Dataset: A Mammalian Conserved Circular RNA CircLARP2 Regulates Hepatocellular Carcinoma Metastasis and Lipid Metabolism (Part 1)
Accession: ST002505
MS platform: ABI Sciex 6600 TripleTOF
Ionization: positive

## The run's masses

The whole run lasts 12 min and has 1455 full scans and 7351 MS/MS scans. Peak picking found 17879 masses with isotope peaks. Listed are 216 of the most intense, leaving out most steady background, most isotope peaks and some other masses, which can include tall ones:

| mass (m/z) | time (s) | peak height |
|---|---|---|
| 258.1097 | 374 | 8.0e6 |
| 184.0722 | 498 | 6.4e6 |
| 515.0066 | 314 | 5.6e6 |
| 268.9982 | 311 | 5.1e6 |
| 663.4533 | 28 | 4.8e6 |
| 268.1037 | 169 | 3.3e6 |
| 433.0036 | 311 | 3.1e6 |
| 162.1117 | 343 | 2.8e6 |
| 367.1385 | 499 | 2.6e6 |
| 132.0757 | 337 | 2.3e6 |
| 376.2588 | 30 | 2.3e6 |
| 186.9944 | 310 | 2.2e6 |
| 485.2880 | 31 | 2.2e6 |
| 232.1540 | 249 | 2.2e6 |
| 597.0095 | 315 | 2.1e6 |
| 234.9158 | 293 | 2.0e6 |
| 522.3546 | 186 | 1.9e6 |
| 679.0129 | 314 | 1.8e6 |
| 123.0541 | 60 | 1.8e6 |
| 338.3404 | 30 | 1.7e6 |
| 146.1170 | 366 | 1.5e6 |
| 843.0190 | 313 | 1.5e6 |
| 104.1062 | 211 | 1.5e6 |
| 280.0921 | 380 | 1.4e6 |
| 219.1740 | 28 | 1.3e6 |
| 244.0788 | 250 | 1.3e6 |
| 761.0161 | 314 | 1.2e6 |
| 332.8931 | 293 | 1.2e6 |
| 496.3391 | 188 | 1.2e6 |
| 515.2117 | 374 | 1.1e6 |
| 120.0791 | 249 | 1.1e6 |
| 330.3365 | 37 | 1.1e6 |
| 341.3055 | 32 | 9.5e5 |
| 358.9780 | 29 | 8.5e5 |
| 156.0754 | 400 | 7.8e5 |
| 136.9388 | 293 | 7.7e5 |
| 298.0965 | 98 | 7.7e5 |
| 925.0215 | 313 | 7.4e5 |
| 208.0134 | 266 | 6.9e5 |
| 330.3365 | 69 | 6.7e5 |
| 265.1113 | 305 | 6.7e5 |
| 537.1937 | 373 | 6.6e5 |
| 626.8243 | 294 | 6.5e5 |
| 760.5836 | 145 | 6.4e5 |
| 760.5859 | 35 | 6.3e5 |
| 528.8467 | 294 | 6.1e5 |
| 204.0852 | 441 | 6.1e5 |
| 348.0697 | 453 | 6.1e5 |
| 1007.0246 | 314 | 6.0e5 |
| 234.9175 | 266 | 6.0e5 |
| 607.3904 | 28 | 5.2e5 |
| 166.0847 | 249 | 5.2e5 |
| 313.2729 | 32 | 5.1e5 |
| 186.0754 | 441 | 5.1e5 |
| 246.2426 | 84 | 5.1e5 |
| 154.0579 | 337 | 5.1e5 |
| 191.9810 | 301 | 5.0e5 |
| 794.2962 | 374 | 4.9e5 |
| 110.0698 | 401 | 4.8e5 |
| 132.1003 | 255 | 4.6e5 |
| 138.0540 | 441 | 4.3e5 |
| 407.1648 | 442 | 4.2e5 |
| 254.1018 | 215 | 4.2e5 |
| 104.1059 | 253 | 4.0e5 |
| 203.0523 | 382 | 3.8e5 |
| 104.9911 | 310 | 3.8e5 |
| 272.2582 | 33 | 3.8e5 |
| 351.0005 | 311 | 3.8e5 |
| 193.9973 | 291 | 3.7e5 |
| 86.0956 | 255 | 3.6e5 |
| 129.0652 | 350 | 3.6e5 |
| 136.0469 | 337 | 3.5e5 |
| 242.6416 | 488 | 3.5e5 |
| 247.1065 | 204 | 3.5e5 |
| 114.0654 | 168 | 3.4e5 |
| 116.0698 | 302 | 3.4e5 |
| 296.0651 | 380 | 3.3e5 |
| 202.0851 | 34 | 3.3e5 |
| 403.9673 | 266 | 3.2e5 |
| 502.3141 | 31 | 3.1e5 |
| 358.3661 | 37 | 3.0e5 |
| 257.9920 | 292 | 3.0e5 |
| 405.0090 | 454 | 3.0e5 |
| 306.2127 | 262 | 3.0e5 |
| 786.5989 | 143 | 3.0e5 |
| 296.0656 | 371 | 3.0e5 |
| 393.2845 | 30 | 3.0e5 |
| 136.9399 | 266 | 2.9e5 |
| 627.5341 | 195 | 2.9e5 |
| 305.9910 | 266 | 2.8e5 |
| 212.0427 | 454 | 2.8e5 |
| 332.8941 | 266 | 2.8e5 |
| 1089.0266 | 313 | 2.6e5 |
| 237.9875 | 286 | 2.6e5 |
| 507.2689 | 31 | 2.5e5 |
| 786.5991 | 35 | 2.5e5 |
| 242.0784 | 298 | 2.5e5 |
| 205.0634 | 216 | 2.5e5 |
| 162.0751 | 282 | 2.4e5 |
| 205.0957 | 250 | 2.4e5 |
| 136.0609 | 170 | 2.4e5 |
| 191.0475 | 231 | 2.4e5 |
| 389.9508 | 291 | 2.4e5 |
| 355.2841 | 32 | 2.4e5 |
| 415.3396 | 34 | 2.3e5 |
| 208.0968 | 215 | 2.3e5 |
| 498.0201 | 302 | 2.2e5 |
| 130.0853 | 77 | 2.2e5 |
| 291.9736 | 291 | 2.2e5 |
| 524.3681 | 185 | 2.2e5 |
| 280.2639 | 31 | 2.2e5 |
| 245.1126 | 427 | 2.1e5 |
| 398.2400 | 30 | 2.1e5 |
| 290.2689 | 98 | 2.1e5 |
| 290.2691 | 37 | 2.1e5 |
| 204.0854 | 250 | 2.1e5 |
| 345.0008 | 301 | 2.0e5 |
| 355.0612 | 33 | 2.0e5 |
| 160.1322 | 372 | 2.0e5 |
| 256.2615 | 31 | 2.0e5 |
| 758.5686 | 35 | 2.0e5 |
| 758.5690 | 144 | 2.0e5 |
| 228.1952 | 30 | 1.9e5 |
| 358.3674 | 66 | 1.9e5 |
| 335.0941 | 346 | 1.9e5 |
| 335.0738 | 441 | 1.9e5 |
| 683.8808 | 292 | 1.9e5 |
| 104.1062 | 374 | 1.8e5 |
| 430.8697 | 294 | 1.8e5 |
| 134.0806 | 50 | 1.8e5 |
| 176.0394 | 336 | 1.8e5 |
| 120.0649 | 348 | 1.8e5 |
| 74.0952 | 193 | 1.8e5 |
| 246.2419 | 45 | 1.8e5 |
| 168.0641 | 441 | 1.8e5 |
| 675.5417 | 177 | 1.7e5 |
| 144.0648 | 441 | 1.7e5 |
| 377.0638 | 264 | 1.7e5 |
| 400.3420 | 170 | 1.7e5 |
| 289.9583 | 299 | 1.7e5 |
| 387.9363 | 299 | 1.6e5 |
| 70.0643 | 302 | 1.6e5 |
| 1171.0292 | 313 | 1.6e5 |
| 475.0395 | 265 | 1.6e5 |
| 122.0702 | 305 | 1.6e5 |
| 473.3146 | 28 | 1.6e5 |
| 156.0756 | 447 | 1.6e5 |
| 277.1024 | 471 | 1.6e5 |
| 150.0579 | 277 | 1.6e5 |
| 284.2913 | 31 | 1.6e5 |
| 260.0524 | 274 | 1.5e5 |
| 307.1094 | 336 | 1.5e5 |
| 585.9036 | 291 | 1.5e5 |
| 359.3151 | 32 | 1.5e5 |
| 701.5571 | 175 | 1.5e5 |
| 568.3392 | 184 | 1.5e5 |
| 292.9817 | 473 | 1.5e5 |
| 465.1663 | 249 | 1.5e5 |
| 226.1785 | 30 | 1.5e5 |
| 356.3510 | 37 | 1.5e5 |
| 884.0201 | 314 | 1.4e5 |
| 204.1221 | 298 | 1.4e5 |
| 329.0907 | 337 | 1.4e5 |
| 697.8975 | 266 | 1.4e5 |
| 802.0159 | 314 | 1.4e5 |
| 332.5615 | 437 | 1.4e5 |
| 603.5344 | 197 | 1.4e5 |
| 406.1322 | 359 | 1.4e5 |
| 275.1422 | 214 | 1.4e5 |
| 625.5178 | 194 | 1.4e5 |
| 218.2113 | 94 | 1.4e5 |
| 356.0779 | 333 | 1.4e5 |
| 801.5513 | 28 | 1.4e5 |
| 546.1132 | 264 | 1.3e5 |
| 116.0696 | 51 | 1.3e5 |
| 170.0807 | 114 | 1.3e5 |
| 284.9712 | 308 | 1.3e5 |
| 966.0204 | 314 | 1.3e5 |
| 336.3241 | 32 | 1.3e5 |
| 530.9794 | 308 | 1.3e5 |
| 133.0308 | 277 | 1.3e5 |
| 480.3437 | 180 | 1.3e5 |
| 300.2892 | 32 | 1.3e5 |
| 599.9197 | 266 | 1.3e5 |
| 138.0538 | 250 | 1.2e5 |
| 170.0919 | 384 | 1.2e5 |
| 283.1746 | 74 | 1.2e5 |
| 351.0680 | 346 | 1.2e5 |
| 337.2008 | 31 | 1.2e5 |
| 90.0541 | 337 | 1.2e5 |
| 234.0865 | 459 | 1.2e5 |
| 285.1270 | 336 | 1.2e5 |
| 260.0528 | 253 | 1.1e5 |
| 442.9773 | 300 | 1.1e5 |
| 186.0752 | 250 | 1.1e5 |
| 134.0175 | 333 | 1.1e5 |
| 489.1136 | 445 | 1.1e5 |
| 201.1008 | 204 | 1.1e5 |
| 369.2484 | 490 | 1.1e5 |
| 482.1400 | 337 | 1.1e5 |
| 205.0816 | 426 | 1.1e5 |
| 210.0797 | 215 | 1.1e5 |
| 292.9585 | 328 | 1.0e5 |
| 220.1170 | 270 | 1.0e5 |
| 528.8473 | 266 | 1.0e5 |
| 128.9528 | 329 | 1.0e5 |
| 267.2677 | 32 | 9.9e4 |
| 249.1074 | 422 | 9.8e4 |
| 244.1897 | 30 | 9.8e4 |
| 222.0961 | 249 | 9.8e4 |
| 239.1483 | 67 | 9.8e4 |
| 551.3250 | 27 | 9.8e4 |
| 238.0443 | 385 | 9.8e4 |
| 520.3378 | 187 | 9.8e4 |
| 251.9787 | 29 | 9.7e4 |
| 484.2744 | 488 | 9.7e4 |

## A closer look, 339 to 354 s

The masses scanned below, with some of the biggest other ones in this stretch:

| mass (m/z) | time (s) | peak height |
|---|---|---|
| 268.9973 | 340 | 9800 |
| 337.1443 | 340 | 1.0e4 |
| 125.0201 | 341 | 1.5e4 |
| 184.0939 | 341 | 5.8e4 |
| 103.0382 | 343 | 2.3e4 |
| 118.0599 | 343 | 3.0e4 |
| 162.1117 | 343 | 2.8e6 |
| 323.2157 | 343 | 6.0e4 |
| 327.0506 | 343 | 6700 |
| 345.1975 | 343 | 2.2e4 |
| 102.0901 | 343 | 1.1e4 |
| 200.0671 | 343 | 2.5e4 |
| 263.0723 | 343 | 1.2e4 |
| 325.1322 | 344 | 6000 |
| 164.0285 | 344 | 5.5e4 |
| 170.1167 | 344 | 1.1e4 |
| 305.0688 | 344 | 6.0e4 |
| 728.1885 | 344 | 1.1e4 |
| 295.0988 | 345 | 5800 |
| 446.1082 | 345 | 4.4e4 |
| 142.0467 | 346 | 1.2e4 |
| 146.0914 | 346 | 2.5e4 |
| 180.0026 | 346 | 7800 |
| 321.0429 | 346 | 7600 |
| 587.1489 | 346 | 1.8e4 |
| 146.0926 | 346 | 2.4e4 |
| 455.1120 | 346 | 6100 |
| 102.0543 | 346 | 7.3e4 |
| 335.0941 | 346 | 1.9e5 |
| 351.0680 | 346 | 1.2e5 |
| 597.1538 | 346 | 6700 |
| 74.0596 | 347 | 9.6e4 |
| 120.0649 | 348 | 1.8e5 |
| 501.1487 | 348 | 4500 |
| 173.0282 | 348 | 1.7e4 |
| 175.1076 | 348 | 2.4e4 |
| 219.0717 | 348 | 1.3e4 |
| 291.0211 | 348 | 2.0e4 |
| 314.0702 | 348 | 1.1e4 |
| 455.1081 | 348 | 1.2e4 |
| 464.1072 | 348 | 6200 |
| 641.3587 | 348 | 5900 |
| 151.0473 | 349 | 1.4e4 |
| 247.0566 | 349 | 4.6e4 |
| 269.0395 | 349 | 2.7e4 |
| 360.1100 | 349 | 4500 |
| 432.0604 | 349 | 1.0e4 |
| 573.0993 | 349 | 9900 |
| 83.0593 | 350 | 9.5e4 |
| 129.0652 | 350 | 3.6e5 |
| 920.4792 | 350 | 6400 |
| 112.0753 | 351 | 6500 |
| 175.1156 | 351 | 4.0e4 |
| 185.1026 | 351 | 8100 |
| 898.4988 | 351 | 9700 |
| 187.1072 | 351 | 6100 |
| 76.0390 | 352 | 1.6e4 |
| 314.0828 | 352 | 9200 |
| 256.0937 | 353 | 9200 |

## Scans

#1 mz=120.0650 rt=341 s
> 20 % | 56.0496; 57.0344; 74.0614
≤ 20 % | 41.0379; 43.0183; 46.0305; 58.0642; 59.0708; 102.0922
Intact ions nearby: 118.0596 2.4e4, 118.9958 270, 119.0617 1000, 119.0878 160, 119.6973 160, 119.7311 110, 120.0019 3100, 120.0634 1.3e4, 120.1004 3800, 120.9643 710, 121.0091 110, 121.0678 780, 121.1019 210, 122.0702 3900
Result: Likely formula C4H9NO3 ([M+H]+, ion C4H10NO3+). Likely class: Carboxylic acids and derivatives.
Assigned peaks: 56.0496 C3H6N+; 57.0344 C3H5O+; 58.0642 C3H8N+; 74.0614 C3H8NO+
Structure candidates for C4H9NO3 [M+H]+, most likely first: threonine, CC(O)C(N)C(=O)O 0.49; N-(1,1-dihydroxypropan-2-yl)formamide, CC(NC=O)C(O)O 0.04; N-(1,2-dihydroxypropyl)formamide, CC(O)C(O)NC=O 0.03; not listed 0.44

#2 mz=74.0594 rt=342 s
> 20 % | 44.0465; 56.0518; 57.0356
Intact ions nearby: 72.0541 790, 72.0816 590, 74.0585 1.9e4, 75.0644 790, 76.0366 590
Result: The ion is C3H8NO+. Possibly formed in the source.

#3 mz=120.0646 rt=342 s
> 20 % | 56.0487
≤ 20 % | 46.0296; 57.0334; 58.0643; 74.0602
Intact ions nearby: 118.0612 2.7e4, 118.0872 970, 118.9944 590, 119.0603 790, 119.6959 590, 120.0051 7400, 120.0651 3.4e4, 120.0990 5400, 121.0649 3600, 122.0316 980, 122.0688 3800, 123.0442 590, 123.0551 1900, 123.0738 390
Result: Likely formula C4H9NO3 ([M+H]+, ion C4H10NO3+). Likely class: Carboxylic acids and derivatives.
Assigned peaks: 56.0487 C3H6N+; 57.0334 C3H5O+; 74.0602 C3H8NO+
Structure candidates for C4H9NO3 [M+H]+, most likely first: threonine, CC(O)C(N)C(=O)O 0.49; N-(1,1-dihydroxypropan-2-yl)formamide, CC(NC=O)C(O)O 0.04; N-(1,2-dihydroxypropyl)formamide, CC(O)C(O)NC=O 0.03; not listed 0.44

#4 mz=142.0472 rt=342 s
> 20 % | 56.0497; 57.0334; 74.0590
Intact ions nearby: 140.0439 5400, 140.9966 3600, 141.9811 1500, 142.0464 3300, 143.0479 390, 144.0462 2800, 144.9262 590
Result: Comes out with scan 1, and together they fit one molecule, C4H9NO3, as [M+H]+ there and [M+Na]+ here. Tentatively threonine, CC(O)C(N)C(=O)O (C4H9NO3, [M+Na]+).
Assigned peaks: 56.0497 C3H6N+; 57.0334 C3H5O+; 74.0590 C3H8NO+
Structure candidates for C4H9NO3 [M+Na]+, most likely first: threonine, CC(O)C(N)C(=O)O 0.63; not listed 0.37

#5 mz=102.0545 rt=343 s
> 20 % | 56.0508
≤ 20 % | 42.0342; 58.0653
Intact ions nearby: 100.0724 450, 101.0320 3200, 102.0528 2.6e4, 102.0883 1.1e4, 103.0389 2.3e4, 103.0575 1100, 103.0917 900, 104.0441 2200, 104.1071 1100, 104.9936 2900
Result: Tentatively threonine, CC(O)C(N)C(=O)O (C4H9NO3, [M+H-H2O]+). Likely class: Carboxylic acids and derivatives. Another ion of the same compound would help confirm this.
Assigned peaks: 42.0342 C2H4N+; 56.0508 C3H6N+; 58.0653 C3H8N+

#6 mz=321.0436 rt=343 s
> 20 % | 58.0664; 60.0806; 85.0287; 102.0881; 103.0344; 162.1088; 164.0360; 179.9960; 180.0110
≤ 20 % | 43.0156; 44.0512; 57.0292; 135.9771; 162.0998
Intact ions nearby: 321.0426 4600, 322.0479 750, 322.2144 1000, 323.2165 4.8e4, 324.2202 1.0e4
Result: Fragments with one fitting formula: 85.0287 C4H5O2+, 60.0806 C3H10N+, 58.0664 C3H8N+.

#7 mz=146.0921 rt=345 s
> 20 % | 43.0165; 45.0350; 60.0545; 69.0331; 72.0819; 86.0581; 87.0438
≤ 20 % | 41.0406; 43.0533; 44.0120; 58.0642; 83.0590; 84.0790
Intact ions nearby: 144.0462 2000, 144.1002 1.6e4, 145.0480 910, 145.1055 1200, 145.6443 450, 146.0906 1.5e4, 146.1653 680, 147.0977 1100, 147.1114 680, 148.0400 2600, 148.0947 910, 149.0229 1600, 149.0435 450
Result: Neutral formula C5H11N3O2 ([M+H]+); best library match 4-guanidinobutanoic acid, SMILES NC(N)=NCCCC(=O)O. Belongs to Organic acids and derivatives / Carboxylic acids and derivatives.
Assigned peaks: 43.0533 C3H7+; 44.0120 CH2NO+; 58.0642 C3H8N+; 69.0331 C4H5O+; 83.0590 C4H7N2+; 87.0438 C4H7O2+ (*CCCC(=O)O)

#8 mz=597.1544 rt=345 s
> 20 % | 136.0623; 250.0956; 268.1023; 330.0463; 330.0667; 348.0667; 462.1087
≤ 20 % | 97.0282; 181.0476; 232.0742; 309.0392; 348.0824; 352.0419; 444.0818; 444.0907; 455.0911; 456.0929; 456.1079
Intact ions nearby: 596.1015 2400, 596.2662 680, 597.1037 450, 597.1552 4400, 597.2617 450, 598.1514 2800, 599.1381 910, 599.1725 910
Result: Likely formula C20H25N10O10P ([M+H]+, ion C20H26N10O10P+). Likely class: Purine nucleotides.
Assigned peaks: 97.0282 C5H5O2+
Structure candidates for C20H25N10O10P [M+H]+, most likely first: Nc1ncnc2c1ncn2C1OC(COP(=O)(O)OC2C(CO)OC(n3cnc4c(N)ncnc43)C2O)C(O)C1O 0.46; Nc1ncnc2c1ncn2C1OC(COP(=O)(O)OC2C(O)C(CO)OC2n2cnc3c(N)ncnc32)C(O)C1O 0.18; Nc1ncnc2c1ncn2C1OC(COP(=O)(O)OCC2OC(n3cnc4c(N)ncnc43)C(O)C2O)C(O)C1O 0.03; Nc1ncnc2c1ncn2C1OC(CO)C(OP(=O)(O)OC2C(CO)OC(n3cnc4c(N)ncnc43)C2O)C1O 0.03; not listed 0.30

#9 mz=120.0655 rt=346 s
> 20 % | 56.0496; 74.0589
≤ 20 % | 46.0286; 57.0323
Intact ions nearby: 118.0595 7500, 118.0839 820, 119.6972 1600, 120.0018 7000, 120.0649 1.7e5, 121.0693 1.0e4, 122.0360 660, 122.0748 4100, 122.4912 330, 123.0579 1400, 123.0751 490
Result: Comes out with scan 4, and together they fit one molecule, C4H9NO3, as [M+Na]+ there and [M+H]+ here. The ion is then C4H10NO3+.
Assigned peaks: 56.0496 C3H6N+; 57.0323 C3H5O+; 74.0589 C3H8NO+
Structure candidates for C4H9NO3 [M+H]+, most likely first: threonine, CC(O)C(N)C(=O)O 0.49; N-(1,1-dihydroxypropan-2-yl)formamide, CC(NC=O)C(O)O 0.04; N-(1,2-dihydroxypropyl)formamide, CC(O)C(O)NC=O 0.03; not listed 0.44

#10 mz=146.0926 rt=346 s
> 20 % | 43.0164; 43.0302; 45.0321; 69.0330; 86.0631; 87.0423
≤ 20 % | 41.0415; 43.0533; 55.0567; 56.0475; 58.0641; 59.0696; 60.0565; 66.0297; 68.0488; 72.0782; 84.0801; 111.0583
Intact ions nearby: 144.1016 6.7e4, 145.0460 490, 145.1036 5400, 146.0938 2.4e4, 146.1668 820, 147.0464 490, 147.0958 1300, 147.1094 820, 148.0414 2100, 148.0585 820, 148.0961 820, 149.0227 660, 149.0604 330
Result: The ion is C5H12N3O2+.
Assigned peaks: 43.0533 C3H7+; 58.0641 C3H8N+; 68.0488 C4H6N+; 69.0330 C4H5O+

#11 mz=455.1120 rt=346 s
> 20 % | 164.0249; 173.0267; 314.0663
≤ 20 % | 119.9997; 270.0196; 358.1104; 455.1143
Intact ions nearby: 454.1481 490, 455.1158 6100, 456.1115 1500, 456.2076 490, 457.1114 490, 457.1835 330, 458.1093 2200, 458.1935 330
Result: Ranked ion formulas (unconfirmed): C19H23N2O9S+, score 0.20.

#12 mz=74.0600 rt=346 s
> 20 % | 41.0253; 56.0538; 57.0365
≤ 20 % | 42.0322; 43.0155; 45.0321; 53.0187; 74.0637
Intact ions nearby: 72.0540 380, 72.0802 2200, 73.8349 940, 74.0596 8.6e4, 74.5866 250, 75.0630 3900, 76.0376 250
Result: Comes out with scan 3, which has this ion among its fragments, so it may be a piece formed before the scan. Going by this scan only: The ion is C3H8NO+. A better scan would help confirm this.

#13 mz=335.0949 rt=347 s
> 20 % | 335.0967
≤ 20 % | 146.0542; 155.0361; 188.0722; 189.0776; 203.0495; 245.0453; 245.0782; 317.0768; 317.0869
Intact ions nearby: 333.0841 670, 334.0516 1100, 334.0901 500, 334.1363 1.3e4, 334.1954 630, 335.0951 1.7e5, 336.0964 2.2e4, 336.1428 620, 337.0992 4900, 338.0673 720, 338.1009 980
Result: Ion formula probably C11H20NaO10+.

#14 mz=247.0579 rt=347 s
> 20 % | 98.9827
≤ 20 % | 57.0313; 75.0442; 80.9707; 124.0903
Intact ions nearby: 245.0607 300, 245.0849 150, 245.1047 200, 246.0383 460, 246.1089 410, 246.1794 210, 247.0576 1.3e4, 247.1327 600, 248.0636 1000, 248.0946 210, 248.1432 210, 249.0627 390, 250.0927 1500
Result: [M+H]+ of C6H15O8P, probably glycero-3-phospho-(1'-glycerol), O=P(O)(OCC(O)CO)OCC(O)CO.
Assigned peaks: 98.9827 H4O4P+
Structure candidates for C6H15O8P [M+H]+, most likely first: glycero-3-phospho-(1'-glycerol), O=P(O)(OCC(O)CO)OCC(O)CO 0.70; O=P(O)(OCC(O)CO)OC(CO)CO 0.04; not listed 0.26

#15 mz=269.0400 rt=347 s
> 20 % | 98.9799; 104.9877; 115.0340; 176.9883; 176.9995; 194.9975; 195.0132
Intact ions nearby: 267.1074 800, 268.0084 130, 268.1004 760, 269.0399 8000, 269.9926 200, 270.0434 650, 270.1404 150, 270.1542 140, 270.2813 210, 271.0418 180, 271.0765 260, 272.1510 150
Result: Elutes with scan 14, and the two masses fit one molecule, C6H15O8P, as [M+H]+ there and [M+Na]+ here. The ion is then C6H15NaO8P+.

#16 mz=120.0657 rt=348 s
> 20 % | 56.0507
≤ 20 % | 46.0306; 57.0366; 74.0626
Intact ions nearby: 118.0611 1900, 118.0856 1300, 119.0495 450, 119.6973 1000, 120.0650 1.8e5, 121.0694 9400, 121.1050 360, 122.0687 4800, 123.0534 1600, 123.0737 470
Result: Elutes with scan 4, and together they fit one molecule, C4H9NO3, as [M+Na]+ there and [M+H]+ here. That would make the ion C4H10NO3+.
Assigned peaks: 56.0507 C3H6N+
Structure candidates for C4H9NO3 [M+H]+, most likely first: threonine, CC(O)C(N)C(=O)O 0.49; N-(1,1-dihydroxypropan-2-yl)formamide, CC(NC=O)C(O)O 0.04; N-(1,2-dihydroxypropyl)formamide, CC(O)C(O)NC=O 0.03; not listed 0.44

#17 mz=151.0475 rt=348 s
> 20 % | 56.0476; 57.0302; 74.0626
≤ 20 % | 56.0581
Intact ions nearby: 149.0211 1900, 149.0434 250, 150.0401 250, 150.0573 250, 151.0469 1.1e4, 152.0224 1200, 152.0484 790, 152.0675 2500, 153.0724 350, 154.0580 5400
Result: The ion is C5H8N2NaO2+. Another ion of the same compound would help confirm this. Much of the strong signal is not assigned to this ion.

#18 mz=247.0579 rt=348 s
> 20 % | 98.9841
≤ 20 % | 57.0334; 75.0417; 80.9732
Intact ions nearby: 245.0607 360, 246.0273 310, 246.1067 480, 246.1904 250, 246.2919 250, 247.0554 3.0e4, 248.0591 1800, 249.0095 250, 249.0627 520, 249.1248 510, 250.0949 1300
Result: The ion is C6H16O8P+.
Assigned peaks: 80.9732 H2O3P+; 98.9841 H4O4P+
Structure candidates for C6H15O8P [M+H]+, most likely first: glycero-3-phospho-(1'-glycerol), O=P(O)(OCC(O)CO)OCC(O)CO 0.22; O=P(O)(OCC(O)CO)OC(CO)CO 0.05; not listed 0.73

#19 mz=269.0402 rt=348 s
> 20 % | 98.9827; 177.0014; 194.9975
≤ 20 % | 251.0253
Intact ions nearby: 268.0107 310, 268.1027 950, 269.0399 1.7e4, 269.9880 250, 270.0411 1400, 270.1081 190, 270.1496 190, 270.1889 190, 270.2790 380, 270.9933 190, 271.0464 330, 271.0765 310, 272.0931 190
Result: Comes out with scan 14, and the two masses fit one molecule, C6H15O8P, as [M+H]+ there and [M+Na]+ here. The ion is then C6H15NaO8P+.

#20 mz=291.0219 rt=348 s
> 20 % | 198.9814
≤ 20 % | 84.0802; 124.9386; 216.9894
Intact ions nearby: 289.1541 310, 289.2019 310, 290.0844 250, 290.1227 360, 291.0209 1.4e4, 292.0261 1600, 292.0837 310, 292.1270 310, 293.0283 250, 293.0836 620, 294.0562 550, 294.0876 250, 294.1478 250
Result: Elutes with scan 14, and the two masses fit one molecule, C6H15O8P, as [M+H]+ there and [M+2Na-H]+ here. From this scan alone: Likely inorganic or metal-containing ion.

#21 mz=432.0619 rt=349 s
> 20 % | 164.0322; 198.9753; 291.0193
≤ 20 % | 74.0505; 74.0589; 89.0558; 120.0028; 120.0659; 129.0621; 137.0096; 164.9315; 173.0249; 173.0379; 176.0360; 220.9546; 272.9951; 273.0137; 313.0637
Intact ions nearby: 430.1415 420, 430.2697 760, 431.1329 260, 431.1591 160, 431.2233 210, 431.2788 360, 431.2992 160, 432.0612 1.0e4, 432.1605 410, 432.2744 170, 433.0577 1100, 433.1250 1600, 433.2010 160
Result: Ranked ion formulas (unconfirmed): C13H22NO11S2+, score 0.19. Fragments with one fitting formula: 74.0589 C3H8NO+.

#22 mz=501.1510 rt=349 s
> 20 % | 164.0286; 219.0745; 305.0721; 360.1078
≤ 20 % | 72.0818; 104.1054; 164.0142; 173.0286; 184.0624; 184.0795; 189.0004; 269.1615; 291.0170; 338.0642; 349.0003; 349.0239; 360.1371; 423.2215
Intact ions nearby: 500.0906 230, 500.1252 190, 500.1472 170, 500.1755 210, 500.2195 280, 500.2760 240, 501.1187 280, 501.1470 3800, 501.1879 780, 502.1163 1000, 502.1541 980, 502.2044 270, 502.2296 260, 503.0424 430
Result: Fragments with one fitting formula: 104.1054 C5H14NO+, 72.0818 C4H10N+.

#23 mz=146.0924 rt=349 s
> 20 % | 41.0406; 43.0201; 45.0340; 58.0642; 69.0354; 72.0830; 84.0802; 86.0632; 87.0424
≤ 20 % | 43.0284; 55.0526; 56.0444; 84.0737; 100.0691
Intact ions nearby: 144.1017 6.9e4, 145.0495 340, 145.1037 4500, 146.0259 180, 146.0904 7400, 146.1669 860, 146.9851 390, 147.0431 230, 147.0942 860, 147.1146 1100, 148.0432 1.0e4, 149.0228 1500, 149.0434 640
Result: The ion is C5H12N3O2+. A better scan would help confirm this. Much of the strong signal is not assigned to this ion.

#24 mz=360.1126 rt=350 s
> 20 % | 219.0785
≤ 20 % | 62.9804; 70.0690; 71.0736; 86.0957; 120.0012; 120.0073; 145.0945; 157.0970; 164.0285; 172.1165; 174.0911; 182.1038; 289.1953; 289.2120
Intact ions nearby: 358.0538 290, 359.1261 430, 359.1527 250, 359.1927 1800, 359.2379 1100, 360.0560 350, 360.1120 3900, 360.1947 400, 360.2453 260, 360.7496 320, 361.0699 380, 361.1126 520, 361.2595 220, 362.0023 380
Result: Ion formula probably C14H19N5NaO3S+. Another ion of the same compound would help confirm this.
Assigned peaks: 86.0957 C5H12N+; 174.0911 C11H12NO+; 182.1038 C7H12N5O+

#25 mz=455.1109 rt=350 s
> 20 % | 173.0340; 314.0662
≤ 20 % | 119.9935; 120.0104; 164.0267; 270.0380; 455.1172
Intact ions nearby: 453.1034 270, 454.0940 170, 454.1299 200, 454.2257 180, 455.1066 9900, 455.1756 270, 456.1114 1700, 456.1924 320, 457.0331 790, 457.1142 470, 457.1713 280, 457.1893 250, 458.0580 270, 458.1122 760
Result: Ranked ion formulas (unconfirmed): C19H23N2O9S+, score 0.19.

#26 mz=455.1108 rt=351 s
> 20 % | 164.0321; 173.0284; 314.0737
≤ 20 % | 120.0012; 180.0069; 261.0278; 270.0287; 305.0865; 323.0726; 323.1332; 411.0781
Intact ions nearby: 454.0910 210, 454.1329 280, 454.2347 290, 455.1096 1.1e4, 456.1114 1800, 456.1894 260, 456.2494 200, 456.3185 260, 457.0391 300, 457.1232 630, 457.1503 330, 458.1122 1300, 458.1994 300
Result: Ranked ion formulas (unconfirmed): C19H23N2O9S+, score 0.15.

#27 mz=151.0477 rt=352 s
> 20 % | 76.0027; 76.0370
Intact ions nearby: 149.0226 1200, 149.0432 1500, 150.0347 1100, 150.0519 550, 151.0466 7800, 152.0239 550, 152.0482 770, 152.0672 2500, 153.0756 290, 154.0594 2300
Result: The ion is C5H8N2NaO2+. Likely class: Carboxylic acids and derivatives. Another ion of the same compound would help confirm this.

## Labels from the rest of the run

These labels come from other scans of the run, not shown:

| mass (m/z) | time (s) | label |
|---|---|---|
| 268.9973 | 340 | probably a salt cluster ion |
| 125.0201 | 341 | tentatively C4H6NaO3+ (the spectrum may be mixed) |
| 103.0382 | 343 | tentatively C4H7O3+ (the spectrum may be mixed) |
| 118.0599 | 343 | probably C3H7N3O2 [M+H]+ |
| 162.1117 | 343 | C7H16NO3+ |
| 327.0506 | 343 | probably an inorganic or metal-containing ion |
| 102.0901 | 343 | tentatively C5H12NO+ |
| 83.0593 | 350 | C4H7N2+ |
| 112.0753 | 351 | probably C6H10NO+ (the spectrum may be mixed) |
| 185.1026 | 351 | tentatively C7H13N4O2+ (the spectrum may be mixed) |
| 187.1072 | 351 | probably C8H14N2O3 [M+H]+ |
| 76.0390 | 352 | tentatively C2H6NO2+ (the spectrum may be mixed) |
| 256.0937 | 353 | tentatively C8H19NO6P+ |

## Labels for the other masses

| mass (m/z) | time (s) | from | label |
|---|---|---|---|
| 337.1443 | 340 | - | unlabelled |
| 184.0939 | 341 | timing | probably [M+Na]+ of the molecule that gives 162.1117 (C7H15NO3) |
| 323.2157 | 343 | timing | probably [2M+H]+ of the molecule that gives 162.1117 (C7H15NO3) |
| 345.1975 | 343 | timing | probably [2M+Na]+ of the molecule that gives 162.1117 (C7H15NO3) |
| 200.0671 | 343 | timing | probably [M+K]+ of the molecule that gives 162.1117 (C7H15NO3) |
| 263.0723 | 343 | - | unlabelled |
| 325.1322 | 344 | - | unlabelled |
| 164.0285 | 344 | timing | probably [M+2Na-H]+ of the molecule that gives 142.0467 (tentatively threonine) |
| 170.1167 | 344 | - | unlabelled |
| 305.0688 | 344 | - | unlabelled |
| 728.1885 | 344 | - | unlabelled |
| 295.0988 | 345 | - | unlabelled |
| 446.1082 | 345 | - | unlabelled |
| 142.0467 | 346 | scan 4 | tentatively threonine, C4H9NO3 [M+Na]+ |
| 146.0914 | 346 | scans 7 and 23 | putatively 4-guanidinobutanoic acid, C5H11N3O2 [M+H]+ |
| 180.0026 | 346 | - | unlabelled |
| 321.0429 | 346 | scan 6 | unlabelled |
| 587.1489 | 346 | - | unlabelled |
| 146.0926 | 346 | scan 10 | C5H12N3O2+ |
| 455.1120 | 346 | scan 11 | unlabelled |
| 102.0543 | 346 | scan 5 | tentatively threonine, C4H9NO3 [M+H-H2O]+ |
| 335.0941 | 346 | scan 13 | tentatively C11H20NaO10+ |
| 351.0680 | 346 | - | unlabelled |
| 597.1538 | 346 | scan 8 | probably C20H25N10O10P [M+H]+ |
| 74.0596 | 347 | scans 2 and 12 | probably C3H8NO+ |
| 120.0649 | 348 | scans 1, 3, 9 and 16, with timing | probably [M+H]+ of the molecule that gives 142.0467 (tentatively threonine) |
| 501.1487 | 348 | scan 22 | unlabelled |
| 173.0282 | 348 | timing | probably [M+2Na-H]+ of the molecule that gives 151.0473 (C5H8N2O2) |
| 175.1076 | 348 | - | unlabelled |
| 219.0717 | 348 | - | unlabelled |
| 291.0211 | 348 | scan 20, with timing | probably [M+2Na-H]+ of the molecule that gives 247.0566 (likely glycero-3-phospho-(1'-glycerol)) |
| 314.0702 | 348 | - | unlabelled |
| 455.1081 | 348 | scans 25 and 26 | unlabelled |
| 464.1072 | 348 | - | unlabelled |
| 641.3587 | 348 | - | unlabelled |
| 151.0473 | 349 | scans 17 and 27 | probably C5H8N2NaO2+ (the spectrum may be mixed), which with 129.0652 and 173.0282 fits [M+Na]+ of C5H8N2O2 |
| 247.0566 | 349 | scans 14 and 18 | likely glycero-3-phospho-(1'-glycerol), C6H15O8P [M+H]+ |
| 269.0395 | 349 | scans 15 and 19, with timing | probably [M+Na]+ of the molecule that gives 247.0566 (likely glycero-3-phospho-(1'-glycerol)) |
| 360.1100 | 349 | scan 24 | tentatively C14H19N5NaO3S+ |
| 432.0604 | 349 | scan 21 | unlabelled |
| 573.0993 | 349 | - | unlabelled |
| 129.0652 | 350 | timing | probably [M+H]+ of the molecule that gives 151.0473 (C5H8N2O2) |
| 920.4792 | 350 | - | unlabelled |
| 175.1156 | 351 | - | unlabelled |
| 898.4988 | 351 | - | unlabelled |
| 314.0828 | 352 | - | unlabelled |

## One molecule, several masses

- At 343 s, 5 masses probably come from one molecule, C7H15NO3: 162.1117 [M+H]+, 184.0939 [M+Na]+, 200.0671 [M+K]+, 323.2157 [2M+H]+ and 345.1975 [2M+Na]+.
- At 346 s, 3 masses probably come from one molecule, tentatively threonine (C4H9NO3): 142.0467 [M+Na]+, 120.0649 [M+H]+ and 164.0285 [M+2Na-H]+.
- At 349 s, 3 masses probably come from one molecule, likely glycero-3-phospho-(1'-glycerol) (C6H15O8P): 247.0566 [M+H]+, 269.0395 [M+Na]+ and 291.0211 [M+2Na-H]+.
- At 349 s, 3 masses probably come from one molecule, C5H8N2O2: 151.0473 [M+Na]+, 129.0652 [M+H]+ and 173.0282 [M+2Na-H]+.